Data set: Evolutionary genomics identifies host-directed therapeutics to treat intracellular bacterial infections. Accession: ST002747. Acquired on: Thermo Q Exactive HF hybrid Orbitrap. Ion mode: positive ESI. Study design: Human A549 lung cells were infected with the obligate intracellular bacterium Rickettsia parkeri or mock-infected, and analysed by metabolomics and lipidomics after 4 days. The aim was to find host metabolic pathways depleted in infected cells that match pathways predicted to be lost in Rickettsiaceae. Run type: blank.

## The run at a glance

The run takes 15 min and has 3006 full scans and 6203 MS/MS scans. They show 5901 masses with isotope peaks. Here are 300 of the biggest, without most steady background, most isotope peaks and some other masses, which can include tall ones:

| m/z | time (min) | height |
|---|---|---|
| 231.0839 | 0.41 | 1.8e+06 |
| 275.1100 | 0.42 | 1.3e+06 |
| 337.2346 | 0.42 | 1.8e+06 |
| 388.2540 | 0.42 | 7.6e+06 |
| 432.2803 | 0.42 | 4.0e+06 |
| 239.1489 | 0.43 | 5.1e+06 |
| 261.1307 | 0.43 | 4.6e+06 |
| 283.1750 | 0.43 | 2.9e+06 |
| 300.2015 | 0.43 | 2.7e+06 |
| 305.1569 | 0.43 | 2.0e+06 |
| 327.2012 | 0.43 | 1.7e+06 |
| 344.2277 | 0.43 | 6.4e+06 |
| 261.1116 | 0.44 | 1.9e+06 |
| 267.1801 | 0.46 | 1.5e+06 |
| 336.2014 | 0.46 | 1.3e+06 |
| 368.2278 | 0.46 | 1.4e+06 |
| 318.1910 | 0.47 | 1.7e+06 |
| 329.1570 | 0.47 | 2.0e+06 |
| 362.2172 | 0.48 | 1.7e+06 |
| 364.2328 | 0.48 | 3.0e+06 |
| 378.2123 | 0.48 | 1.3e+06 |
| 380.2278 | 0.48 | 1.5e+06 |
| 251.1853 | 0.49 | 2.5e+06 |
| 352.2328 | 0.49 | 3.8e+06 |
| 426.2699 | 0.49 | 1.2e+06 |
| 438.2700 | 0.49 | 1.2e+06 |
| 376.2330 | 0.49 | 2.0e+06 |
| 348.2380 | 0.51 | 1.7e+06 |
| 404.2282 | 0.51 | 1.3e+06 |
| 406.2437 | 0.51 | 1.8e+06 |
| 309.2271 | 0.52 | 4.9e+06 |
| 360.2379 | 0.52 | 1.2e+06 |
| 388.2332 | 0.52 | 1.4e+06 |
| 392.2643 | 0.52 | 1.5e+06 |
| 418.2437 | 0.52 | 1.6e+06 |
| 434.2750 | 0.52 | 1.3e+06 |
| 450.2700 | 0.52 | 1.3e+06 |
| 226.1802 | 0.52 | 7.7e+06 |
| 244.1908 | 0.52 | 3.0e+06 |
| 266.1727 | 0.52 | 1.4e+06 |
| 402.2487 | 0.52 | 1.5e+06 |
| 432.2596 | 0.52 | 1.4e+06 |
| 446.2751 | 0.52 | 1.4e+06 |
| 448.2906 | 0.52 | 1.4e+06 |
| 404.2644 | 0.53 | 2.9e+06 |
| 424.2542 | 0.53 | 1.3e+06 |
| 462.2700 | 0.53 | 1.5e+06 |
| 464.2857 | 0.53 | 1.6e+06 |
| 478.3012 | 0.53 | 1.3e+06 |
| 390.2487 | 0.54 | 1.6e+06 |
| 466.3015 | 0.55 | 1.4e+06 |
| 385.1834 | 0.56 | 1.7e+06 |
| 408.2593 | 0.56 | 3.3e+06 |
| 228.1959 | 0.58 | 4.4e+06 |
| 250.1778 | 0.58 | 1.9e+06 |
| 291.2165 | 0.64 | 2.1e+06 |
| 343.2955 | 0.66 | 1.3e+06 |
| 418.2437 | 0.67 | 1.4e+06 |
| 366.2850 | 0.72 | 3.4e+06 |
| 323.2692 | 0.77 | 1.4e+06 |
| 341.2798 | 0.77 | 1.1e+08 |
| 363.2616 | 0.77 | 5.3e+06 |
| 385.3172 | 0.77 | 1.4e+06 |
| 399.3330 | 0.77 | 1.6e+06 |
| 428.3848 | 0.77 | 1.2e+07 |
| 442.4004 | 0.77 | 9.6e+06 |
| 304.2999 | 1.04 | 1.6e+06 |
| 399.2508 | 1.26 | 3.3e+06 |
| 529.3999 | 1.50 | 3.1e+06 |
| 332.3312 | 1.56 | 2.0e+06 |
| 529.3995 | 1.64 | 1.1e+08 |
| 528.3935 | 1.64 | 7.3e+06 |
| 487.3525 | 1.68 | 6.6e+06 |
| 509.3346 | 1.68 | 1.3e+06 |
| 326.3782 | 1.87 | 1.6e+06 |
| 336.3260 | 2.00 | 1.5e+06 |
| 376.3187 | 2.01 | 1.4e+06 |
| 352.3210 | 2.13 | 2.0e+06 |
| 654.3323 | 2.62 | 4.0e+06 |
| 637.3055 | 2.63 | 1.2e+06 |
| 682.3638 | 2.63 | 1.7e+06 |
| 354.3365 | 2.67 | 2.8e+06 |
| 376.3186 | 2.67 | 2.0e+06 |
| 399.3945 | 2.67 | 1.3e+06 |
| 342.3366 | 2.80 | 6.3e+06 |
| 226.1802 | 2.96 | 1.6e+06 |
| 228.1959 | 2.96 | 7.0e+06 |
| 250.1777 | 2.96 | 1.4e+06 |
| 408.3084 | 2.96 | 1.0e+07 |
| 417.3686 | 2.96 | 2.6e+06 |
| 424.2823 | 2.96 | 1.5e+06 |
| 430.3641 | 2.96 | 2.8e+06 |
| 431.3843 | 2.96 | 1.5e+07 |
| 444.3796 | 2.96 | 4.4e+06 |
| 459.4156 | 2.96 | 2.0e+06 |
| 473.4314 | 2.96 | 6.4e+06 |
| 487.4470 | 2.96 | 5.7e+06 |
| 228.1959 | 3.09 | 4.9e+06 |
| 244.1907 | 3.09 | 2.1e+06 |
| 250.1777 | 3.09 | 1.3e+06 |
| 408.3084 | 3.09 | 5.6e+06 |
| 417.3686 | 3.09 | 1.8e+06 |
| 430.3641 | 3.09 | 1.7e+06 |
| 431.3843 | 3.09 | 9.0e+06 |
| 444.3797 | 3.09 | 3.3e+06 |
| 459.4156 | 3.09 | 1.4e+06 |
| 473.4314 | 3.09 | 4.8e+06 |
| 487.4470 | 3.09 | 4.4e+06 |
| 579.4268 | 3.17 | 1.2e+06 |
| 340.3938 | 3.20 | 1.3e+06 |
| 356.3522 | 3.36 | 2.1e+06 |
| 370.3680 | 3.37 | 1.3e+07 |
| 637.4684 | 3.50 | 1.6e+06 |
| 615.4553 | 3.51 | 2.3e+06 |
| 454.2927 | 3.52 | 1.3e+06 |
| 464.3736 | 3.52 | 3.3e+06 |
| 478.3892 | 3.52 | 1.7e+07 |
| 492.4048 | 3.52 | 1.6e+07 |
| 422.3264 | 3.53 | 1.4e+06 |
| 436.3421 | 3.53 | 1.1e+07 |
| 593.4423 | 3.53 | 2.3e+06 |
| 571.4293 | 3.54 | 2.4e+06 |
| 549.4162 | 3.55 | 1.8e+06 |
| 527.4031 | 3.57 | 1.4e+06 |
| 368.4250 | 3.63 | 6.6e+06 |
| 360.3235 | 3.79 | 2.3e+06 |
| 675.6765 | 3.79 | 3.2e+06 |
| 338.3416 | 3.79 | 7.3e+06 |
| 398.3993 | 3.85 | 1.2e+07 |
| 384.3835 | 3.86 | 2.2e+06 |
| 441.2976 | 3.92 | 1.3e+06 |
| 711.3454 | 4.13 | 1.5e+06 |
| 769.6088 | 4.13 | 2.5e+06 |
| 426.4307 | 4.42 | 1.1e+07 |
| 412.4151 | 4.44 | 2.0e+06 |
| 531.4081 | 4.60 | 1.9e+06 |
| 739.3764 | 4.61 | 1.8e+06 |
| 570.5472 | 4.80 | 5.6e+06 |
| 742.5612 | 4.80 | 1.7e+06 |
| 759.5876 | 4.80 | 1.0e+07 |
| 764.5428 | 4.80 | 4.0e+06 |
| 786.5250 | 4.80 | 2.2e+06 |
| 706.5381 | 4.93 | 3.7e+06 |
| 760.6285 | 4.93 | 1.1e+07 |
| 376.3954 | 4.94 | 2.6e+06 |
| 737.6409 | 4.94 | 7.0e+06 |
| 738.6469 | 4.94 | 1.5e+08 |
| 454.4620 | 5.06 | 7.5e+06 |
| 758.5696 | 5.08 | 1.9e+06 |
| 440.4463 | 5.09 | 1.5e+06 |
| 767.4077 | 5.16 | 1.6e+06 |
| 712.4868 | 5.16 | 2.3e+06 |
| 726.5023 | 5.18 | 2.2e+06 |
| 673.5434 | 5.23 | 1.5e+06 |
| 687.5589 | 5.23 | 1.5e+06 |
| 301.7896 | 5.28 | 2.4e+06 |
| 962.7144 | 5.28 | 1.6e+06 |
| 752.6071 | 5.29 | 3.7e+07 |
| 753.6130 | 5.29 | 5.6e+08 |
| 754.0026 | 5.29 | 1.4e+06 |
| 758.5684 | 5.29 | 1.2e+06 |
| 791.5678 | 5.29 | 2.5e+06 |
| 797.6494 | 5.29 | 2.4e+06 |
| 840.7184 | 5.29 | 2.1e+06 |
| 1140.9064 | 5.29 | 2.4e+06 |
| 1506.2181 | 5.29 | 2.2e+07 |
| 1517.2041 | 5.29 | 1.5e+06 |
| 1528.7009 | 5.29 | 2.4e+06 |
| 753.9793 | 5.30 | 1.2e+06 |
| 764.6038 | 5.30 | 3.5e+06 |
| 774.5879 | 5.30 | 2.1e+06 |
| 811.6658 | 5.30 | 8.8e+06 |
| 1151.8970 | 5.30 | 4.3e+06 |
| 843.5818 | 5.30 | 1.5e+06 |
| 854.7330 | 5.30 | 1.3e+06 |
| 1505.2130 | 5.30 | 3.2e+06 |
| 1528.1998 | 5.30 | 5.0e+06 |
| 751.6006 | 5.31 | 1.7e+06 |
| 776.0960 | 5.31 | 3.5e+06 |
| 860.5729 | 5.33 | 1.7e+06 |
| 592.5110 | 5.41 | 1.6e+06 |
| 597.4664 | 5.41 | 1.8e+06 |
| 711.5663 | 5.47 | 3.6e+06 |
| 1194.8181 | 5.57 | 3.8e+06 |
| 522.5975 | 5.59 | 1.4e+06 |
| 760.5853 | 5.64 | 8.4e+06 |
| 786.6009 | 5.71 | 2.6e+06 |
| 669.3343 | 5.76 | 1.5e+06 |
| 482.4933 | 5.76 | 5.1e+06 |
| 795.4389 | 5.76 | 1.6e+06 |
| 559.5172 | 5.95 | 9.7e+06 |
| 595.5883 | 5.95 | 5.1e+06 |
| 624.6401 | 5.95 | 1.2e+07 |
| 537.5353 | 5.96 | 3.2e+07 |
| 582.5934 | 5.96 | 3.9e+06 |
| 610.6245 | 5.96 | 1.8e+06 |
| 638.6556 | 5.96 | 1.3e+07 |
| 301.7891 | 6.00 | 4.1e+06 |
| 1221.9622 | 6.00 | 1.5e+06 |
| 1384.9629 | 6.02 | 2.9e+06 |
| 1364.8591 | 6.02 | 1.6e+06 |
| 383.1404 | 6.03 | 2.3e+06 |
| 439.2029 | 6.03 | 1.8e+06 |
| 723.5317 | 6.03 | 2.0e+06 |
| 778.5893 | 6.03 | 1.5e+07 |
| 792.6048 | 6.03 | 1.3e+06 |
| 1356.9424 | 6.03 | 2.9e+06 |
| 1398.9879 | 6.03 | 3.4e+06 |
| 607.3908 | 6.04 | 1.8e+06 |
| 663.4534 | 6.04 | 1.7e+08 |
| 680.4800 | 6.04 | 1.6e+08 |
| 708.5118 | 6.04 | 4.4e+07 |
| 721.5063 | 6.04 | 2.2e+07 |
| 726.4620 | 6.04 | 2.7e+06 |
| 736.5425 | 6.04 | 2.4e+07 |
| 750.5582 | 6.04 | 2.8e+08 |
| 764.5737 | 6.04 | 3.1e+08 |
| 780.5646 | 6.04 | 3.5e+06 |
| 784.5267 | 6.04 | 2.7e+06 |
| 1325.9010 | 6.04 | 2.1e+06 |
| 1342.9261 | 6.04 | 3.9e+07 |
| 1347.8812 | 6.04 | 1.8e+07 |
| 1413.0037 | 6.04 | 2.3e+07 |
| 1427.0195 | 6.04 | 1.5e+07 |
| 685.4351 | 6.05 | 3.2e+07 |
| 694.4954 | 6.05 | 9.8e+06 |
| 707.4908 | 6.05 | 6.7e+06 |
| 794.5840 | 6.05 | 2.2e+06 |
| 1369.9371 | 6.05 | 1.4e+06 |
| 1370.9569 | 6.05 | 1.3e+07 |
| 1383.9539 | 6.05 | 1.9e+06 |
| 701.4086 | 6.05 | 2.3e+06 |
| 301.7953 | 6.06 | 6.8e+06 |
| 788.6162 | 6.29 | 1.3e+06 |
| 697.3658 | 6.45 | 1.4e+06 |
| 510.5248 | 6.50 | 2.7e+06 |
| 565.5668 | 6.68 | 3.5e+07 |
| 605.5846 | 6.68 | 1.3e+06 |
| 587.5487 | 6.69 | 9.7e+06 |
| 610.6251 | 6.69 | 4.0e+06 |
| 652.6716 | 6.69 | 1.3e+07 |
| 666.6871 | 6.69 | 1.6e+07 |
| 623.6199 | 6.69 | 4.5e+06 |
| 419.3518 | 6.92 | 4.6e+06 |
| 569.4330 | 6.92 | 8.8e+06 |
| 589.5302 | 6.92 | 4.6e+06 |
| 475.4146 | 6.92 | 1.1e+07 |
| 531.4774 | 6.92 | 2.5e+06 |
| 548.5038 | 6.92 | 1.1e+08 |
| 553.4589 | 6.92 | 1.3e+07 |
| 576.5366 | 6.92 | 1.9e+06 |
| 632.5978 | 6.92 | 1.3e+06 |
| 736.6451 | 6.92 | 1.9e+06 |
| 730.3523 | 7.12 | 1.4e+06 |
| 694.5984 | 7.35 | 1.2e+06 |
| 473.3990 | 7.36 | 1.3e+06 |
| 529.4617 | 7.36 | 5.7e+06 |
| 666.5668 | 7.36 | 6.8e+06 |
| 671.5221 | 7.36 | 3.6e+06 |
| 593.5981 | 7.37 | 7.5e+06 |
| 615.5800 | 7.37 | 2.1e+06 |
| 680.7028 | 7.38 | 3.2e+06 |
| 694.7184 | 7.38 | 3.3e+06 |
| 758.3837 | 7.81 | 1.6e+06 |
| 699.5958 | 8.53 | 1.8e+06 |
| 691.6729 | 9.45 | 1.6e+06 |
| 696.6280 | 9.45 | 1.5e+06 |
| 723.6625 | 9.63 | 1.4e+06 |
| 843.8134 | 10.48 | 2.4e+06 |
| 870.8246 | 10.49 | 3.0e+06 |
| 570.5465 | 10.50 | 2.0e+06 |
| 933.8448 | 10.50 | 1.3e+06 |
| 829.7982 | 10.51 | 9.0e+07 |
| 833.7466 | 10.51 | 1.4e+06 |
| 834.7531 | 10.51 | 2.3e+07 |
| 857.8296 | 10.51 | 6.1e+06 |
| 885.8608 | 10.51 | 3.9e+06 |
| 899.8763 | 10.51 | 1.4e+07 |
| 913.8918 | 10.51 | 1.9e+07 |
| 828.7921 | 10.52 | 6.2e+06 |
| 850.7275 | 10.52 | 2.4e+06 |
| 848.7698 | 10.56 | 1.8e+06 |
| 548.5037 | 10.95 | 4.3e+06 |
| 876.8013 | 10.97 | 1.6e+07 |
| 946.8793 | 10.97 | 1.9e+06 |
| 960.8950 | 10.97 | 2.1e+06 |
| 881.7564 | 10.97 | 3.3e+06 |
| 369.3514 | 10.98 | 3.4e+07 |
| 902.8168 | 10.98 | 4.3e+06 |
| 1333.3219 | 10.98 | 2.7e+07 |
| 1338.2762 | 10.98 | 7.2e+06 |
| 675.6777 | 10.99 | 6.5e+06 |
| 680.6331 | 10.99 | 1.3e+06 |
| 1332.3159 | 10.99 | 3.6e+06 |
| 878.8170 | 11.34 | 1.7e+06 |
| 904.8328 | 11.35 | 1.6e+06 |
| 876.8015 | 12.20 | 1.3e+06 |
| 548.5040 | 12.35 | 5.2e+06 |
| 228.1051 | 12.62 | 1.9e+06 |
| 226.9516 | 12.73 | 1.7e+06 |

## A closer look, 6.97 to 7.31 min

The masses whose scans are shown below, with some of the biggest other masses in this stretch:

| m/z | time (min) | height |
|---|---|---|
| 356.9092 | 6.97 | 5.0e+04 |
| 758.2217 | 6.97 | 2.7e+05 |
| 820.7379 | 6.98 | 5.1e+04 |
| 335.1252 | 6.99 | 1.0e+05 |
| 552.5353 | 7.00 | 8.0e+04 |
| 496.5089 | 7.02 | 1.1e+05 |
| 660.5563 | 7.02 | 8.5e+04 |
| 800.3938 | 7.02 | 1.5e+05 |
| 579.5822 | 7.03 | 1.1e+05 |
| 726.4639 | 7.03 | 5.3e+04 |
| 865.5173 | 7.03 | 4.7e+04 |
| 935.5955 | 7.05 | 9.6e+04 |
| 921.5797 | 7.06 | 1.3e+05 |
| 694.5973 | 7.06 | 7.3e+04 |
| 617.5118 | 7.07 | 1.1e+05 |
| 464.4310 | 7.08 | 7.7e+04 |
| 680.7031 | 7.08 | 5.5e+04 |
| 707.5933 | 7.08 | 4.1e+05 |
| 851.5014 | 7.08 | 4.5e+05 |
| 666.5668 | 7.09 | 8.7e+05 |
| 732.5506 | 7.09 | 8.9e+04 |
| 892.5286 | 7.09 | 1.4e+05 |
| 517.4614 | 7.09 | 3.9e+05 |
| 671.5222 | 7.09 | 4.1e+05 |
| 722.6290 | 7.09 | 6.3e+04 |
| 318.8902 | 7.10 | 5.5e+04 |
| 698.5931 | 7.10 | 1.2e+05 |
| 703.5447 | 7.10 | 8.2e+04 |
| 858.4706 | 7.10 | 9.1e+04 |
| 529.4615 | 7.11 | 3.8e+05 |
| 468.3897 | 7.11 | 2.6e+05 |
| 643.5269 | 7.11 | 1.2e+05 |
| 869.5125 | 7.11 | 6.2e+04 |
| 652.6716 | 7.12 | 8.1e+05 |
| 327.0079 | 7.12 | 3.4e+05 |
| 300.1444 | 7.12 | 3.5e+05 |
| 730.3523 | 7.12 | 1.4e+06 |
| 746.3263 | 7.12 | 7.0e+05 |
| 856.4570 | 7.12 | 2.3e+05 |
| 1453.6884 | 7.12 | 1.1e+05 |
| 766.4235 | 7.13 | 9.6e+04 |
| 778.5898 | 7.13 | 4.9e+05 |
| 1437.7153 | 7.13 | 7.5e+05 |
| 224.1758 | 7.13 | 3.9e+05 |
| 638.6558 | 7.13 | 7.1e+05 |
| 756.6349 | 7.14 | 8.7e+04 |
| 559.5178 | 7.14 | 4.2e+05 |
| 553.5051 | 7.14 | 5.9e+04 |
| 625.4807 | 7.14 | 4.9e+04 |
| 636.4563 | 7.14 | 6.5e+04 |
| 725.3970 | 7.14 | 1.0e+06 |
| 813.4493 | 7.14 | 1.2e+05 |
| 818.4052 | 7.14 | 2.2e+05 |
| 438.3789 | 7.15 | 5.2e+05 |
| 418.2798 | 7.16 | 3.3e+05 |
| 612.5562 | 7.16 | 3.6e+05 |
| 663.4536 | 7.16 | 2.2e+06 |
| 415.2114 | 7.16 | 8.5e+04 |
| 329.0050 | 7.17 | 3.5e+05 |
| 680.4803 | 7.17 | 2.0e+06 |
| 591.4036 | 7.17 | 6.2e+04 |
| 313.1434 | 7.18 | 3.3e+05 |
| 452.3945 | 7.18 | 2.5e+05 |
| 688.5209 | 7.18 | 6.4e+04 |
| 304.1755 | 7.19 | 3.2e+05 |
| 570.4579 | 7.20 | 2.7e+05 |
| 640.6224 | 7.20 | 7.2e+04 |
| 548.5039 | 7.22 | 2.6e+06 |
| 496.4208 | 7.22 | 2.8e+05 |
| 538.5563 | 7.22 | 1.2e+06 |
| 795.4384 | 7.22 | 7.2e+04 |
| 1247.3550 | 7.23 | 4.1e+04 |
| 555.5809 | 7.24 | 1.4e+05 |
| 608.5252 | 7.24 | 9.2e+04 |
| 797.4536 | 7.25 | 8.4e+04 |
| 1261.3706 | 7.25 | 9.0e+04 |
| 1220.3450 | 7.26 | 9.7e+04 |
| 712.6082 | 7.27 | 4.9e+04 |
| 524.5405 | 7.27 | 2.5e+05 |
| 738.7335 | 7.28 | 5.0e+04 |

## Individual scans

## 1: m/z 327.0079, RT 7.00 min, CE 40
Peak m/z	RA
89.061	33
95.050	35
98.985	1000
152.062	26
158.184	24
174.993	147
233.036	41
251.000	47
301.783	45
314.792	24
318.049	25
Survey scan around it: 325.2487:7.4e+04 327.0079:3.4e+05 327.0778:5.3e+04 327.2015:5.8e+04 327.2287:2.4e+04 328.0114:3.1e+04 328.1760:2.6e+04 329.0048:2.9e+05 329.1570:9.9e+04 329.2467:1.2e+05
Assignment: Tentative composition C9H19Cl3O4P+.

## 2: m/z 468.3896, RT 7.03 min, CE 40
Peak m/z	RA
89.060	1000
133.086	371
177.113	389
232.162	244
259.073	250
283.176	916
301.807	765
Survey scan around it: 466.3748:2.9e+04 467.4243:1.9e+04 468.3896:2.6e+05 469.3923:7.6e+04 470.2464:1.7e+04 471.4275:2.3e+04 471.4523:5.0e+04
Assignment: Likely formula C24H50O7 ([M+NH4]+, ion C24H54NO7+). Estimated probability 0.74. Class: Organooxygen compounds.
Fragment ions: 283.176 = C12H27O7+
Candidates for C24H50O7 [M+NH4]+, with the chance of each: Hexaethylene glycol monododecyl ether, CCCCCCCCCCCCOCCOCCOCCOCCOCCOCCO: 0.14; CCCCCCCCCCC(C)OCCOCCOCCOCCOCCOCCO (in silico): 0.10; CC(C)CC(C)CC(CC(C)C)OCCOCCOCCOCCOCCOCCO: 0.05; none of these: 0.71

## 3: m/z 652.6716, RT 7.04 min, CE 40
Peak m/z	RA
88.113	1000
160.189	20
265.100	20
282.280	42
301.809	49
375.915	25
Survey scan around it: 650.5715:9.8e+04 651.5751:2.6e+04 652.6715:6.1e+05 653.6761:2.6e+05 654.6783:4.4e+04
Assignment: Formula candidates: C41H86N3O2+ 0.29. By mass alone: 88.113 C5H14N+.

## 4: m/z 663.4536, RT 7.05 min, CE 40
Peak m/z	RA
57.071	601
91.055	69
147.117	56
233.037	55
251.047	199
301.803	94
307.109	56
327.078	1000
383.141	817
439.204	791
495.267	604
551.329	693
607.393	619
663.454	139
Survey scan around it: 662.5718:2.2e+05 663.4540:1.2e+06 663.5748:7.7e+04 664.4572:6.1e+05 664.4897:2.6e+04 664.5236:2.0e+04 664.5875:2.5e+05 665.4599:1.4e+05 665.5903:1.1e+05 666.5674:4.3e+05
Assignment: By mass alone: 91.055 C7H7+.

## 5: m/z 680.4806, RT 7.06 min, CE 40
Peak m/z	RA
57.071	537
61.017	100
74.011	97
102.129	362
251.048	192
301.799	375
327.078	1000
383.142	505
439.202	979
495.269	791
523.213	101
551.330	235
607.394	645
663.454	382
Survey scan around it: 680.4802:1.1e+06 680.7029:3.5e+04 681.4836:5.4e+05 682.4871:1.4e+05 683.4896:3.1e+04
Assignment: Tentative composition C42H67NO4P+.

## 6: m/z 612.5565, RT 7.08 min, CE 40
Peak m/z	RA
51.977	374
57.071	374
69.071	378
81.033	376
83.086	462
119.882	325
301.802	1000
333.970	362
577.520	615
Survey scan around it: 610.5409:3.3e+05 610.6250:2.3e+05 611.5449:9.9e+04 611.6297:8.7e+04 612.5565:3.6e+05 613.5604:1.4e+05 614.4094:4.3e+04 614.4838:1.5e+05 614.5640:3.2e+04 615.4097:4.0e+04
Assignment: Tentative composition C37H74NO5+.

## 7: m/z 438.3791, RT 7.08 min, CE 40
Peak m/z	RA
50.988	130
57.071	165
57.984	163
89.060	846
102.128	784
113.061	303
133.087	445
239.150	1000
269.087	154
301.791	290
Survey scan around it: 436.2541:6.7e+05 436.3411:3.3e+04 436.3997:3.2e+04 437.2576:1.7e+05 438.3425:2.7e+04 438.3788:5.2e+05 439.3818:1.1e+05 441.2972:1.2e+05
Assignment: Tentative composition C23H52NO6+. Estimated probability 0.75. Class: Organooxygen compounds.
Fragment ions: 57.071 = C4H9+; 113.061 = C6H9O2+; 239.150 = C10H23O6+

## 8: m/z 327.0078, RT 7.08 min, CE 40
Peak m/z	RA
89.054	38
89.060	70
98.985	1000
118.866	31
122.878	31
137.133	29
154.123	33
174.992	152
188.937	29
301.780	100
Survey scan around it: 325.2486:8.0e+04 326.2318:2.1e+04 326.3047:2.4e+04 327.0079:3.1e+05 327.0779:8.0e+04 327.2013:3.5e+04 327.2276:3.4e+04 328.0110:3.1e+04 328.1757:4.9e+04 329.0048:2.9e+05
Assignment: Tentative composition C9H19Cl3O4P+. Estimated probability 0.86. Class: Organic phosphoric acids and derivatives. A better scan would help confirm this.
Candidates for C9H18Cl3O4P [M+H]+, with the chance of each: Tris(1-chloro-2-propyl)phosphate, CC(CCl)OP(=O)(OC(C)CCl)OC(C)CCl: 0.28; Tris(2-chloropropyl) phosphate, CC(Cl)COP(=O)(OCC(C)Cl)OCC(C)Cl: 0.03; none of these: 0.69

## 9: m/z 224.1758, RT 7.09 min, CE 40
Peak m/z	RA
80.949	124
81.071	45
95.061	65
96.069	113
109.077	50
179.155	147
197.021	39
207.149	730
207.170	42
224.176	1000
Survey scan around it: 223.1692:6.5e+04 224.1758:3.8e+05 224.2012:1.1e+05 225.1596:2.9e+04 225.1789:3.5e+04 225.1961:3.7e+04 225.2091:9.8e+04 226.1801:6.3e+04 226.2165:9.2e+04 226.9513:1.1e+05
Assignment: Tentative composition C12H22N3O+. This spectrum alone may not be enough to confirm it.

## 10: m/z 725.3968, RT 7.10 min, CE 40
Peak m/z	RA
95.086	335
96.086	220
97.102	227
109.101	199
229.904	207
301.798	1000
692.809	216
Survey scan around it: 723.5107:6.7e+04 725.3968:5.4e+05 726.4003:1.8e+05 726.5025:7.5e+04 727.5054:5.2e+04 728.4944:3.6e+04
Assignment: By mass alone: 97.102 C7H13+, 95.086 C7H11+.

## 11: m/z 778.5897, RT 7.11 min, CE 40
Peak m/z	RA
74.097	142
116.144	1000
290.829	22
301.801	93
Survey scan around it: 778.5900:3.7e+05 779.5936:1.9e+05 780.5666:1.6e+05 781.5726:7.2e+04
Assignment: By mass alone: 116.144 C7H18N+, 74.097 C4H12N+.

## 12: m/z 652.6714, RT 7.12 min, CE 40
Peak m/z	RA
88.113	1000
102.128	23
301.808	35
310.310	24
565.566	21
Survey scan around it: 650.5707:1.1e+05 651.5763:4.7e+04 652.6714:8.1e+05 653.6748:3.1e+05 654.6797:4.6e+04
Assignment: Formula candidates: C41H86N3O2+ 0.54. By mass alone: 88.113 C5H14N+.

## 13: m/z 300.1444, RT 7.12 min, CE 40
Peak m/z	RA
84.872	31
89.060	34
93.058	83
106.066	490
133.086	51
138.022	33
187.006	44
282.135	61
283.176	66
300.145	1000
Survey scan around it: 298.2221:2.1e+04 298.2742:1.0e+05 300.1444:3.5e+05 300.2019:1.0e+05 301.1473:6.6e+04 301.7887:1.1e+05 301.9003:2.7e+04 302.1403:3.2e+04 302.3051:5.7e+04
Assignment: Formula candidates: C14H22NO6+ 0.79. Top candidate: [M+H]+ of C14H21NO6. Under C14H22NO6+: fragments: 282.135 C14H20NO5+, 133.086 C6H13O3+, 106.066 C7H8N+, 89.060 C4H9O2+. Precursor loses H2O to 282.135.

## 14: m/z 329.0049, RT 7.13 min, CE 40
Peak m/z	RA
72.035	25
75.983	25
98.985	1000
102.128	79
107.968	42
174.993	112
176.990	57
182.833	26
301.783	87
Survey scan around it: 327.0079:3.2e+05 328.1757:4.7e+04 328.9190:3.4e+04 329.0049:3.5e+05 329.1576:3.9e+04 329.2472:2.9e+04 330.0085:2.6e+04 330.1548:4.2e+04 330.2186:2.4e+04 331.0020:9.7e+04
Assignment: Tentative composition C9H19Cl3O4P+. What was isolated is the M+2 isotope of that ion.

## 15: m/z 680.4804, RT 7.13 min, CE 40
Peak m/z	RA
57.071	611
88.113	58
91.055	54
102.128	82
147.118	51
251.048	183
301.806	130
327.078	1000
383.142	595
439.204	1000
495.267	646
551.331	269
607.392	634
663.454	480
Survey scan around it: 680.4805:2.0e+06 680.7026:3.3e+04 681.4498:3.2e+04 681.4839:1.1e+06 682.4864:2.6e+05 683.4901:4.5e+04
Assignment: Tentative composition C42H67NO4P+.

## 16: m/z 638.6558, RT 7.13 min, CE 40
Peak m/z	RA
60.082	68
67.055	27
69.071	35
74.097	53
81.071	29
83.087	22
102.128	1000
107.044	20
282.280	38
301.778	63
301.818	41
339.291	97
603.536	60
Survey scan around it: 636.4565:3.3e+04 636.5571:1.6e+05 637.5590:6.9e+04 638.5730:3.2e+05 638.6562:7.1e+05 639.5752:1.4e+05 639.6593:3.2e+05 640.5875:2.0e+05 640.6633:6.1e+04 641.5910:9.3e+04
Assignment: Formula candidates: C40H84N3O2+ 0.29. By mass alone: 102.128 C6H16N+.

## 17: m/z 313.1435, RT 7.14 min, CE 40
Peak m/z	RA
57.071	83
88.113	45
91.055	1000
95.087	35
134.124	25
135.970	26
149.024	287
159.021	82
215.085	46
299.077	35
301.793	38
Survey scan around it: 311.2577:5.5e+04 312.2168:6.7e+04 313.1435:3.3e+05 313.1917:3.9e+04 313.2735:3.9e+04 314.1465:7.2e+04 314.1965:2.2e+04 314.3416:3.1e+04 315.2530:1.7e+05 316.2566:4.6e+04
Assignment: Likely Benzyl butyl phthalate, CCCCOC(=O)c1ccccc1C(=O)OCc1ccccc1 or a close isomer (C19H20O4, [M+H]+). Estimated probability 0.81. Class: Benzene and substituted derivatives.
Fragment ions: 57.071 = C4H9+; 91.055 = C7H7+; 149.024 = C8H5O3+

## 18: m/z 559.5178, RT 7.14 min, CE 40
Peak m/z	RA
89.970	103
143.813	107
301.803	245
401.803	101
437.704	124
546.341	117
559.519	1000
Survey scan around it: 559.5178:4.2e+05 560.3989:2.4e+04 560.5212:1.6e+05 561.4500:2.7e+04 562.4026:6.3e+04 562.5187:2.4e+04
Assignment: Likely inorganic or metal-containing ion. Estimated probability 0.65.

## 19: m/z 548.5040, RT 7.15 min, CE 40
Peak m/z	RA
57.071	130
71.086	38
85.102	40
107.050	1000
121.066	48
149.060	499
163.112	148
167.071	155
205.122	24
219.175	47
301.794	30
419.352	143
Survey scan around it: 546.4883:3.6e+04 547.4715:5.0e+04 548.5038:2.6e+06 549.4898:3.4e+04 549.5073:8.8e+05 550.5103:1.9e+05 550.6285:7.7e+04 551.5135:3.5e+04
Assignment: Likely Irganox 1076, CCCCCCCCCCCCCCCCCCOC(=O)CCc1cc(C(C)(C)C)c(O)c(C(C)(C)C)c1 or a close isomer (C35H62O3, [M+NH4]+). Estimated probability 0.82. Class: Fatty Acyls.
Fragment ions: 57.071 = C4H9+; 85.102 = C6H13+; 107.050 = C7H7O+; 121.066 = C8H9O+; 149.060 = C9H9O2+; 167.071 = C9H11O3+; 219.175 = C15H23O+

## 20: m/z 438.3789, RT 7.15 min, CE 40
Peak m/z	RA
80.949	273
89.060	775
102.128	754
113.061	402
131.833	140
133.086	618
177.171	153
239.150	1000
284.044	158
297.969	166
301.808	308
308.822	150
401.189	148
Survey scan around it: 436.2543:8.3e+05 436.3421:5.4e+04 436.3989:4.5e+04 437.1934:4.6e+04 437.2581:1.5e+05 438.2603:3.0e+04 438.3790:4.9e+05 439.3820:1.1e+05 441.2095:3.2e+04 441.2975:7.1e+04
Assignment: Tentative composition C23H52NO6+. Estimated probability 0.75. Class: Organooxygen compounds.
Fragment ions: 113.061 = C6H9O2+; 239.150 = C10H23O6+

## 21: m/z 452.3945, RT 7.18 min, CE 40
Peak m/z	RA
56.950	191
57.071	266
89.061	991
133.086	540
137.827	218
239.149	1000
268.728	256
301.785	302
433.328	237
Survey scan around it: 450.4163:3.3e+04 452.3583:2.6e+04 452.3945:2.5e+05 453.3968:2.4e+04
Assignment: Likely formula C24H50O6 ([M+NH4]+, ion C24H54NO6+).

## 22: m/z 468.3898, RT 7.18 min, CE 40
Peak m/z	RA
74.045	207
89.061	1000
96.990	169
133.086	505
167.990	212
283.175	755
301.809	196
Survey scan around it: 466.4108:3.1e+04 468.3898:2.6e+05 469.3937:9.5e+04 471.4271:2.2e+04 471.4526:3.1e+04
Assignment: Tentative composition C24H54NO7+. A better scan would help confirm this.

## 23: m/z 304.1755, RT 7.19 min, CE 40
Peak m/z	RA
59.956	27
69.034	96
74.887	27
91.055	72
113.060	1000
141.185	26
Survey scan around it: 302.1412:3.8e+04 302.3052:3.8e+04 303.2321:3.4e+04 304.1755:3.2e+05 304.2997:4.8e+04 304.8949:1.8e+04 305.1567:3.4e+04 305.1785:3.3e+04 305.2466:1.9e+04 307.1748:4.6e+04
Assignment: [M+NH4]+ of C14H22O6, probably C=C(C)C(=O)OCCOCCOCCOC(=O)C(=C)C. Estimated probability 0.75. Class: Carboxylic acids and derivatives.
Fragment ions: 69.034 = C4H5O+ (piece *C(=O)C(=C)C); 91.055 = C7H7+; 113.060 = C6H9O2+ (piece *CCOC(=O)C(=C)C)
Candidates for C14H22O6 [M+NH4]+, with the chance of each: C=C(C)C(=O)OCCOCCOCCOC(=O)C(=C)C: 0.75; none of these: 0.25

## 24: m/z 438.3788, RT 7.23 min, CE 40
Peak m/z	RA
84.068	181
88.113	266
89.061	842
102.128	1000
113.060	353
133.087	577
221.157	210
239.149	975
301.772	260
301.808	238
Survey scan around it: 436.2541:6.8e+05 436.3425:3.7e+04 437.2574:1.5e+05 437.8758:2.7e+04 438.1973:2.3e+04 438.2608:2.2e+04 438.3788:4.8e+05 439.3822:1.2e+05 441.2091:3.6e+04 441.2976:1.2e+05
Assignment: Tentative composition C23H52NO6+. Estimated probability 0.75. Class: Organooxygen compounds.
Fragment ions: 113.060 = C6H9O2+; 239.149 = C10H23O6+

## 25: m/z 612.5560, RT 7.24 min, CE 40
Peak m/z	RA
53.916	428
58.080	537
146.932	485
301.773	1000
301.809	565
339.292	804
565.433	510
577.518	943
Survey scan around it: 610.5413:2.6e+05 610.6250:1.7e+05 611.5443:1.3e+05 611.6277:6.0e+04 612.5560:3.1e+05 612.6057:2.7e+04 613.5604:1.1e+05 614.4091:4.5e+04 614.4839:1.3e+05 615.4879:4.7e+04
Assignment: Tentative composition C37H74NO5+. Some main peaks are unassigned, so the spectrum may be mixed.

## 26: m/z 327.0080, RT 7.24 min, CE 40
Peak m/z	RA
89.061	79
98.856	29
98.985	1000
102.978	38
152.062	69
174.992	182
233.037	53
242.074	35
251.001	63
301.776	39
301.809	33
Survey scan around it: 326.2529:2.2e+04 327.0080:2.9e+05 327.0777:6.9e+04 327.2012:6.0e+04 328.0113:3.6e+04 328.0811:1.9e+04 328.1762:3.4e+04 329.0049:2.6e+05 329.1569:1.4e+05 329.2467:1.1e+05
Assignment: Tentative composition C9H19Cl3O4P+. Estimated probability 0.88. Class: Organic phosphoric acids and derivatives.

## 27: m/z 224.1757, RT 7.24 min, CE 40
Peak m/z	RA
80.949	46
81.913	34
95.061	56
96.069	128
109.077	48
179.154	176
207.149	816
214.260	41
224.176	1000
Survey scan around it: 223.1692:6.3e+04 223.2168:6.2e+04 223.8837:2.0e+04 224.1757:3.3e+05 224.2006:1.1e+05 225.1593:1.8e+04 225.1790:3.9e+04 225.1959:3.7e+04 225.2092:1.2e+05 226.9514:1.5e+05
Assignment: Tentative composition C12H22N3O+. This spectrum alone may not be enough to confirm it.

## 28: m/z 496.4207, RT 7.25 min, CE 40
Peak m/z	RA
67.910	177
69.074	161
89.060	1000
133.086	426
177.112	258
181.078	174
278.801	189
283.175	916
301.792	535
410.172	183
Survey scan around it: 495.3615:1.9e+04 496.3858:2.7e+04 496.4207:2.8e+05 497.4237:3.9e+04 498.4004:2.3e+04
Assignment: Tentative composition C26H58NO7+. A better scan would help confirm this.

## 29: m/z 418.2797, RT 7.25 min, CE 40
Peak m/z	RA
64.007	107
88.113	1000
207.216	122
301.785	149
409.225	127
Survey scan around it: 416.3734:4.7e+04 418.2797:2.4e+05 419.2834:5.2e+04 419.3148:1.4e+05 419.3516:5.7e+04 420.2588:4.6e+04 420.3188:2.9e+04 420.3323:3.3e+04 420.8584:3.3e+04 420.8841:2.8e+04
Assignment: Formula candidates: C21H40NO7+ 0.39. By mass alone: 88.113 C5H14N+.

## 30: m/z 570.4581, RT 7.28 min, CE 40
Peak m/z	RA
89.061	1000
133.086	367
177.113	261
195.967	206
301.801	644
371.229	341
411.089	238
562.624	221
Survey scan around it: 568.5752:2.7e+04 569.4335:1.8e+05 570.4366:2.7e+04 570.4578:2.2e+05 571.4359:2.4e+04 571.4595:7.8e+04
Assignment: Composition C29H64NO9+; not identified further. A better scan would help confirm this.

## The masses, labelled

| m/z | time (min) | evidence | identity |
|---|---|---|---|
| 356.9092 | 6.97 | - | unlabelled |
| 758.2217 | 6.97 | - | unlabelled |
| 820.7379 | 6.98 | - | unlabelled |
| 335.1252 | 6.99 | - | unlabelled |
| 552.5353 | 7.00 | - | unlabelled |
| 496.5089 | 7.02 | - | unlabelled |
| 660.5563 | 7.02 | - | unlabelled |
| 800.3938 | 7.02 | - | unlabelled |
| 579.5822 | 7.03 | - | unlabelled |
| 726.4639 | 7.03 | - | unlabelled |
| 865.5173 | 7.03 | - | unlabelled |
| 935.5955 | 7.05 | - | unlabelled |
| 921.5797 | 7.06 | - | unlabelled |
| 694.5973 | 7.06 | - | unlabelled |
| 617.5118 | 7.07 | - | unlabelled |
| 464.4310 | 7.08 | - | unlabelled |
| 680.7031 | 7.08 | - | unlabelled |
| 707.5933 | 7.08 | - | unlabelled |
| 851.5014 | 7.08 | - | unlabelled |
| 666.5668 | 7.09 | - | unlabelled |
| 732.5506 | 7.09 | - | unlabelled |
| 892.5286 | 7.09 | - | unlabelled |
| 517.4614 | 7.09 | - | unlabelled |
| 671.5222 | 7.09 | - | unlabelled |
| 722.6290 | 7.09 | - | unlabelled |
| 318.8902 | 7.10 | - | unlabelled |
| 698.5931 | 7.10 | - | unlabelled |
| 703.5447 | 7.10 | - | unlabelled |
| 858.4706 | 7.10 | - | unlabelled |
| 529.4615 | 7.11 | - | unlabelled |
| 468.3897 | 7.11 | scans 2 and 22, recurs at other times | probably C24H50O7 [M+NH4]+ (perhaps background, or a peak's tail) |
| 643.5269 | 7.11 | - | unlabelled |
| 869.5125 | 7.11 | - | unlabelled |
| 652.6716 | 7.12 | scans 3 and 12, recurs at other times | unlabelled (perhaps background, or a peak's tail) |
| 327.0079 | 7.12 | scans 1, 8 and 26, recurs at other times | tentatively C9H19Cl3O4P+ (perhaps background, or a peak's tail) |
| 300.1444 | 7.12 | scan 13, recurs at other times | unlabelled (perhaps background, or a peak's tail) |
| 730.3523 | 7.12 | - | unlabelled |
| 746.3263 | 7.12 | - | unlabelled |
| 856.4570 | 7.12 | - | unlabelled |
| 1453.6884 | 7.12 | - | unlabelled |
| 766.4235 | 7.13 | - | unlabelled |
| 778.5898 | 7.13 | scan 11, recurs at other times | unlabelled (perhaps background, or a peak's tail) |
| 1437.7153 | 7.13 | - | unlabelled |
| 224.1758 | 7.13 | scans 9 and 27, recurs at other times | tentatively C12H22N3O+ (perhaps background, or a peak's tail) |
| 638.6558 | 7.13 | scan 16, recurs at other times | unlabelled (perhaps background, or a peak's tail) |
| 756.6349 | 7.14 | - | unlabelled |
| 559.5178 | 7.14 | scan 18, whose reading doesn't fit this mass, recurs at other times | unlabelled (perhaps background, or a peak's tail) |
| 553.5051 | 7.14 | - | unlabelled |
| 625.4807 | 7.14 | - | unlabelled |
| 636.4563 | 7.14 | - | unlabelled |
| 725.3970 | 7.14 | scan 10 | unlabelled |
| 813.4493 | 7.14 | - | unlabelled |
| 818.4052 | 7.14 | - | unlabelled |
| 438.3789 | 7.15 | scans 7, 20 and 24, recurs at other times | tentatively C23H52NO6+ (perhaps background, or a peak's tail) |
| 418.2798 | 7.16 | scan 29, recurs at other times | unlabelled (perhaps background, or a peak's tail) |
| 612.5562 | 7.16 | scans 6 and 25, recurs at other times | tentatively C37H74NO5+ (perhaps background, or a peak's tail) |
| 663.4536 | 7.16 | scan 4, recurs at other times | unlabelled (perhaps background, or a peak's tail) |
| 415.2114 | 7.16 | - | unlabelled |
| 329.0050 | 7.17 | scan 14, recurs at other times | perhaps an isotope peak of C9H19Cl3O4P+ (perhaps background, or a peak's tail) |
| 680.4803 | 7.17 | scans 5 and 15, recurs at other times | tentatively C42H67NO4P+ (perhaps background, or a peak's tail) |
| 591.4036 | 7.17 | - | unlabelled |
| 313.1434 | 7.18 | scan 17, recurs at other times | likely Benzyl butyl phthalate or an isomer, C19H20O4 [M+H]+, usually a lab contaminant (perhaps background, or a peak's tail) |
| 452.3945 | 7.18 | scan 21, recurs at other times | probably C24H50O6 [M+NH4]+ (perhaps background, or a peak's tail) |
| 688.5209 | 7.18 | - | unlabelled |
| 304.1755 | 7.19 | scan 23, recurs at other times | likely C=C(C)C(=O)OCCOCCOCCOC(=O)C(=C)C, C14H22O6 [M+NH4]+, usually a lab contaminant (perhaps background, or a peak's tail) |
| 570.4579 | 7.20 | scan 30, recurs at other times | probably C29H64NO9+ (perhaps background, or a peak's tail) |
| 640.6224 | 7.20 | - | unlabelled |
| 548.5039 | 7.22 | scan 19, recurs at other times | likely Irganox 1076 or an isomer, C35H62O3 [M+NH4]+, usually a lab contaminant (perhaps background, or a peak's tail) |
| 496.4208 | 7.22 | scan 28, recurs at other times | tentatively C26H58NO7+ (perhaps background, or a peak's tail) |
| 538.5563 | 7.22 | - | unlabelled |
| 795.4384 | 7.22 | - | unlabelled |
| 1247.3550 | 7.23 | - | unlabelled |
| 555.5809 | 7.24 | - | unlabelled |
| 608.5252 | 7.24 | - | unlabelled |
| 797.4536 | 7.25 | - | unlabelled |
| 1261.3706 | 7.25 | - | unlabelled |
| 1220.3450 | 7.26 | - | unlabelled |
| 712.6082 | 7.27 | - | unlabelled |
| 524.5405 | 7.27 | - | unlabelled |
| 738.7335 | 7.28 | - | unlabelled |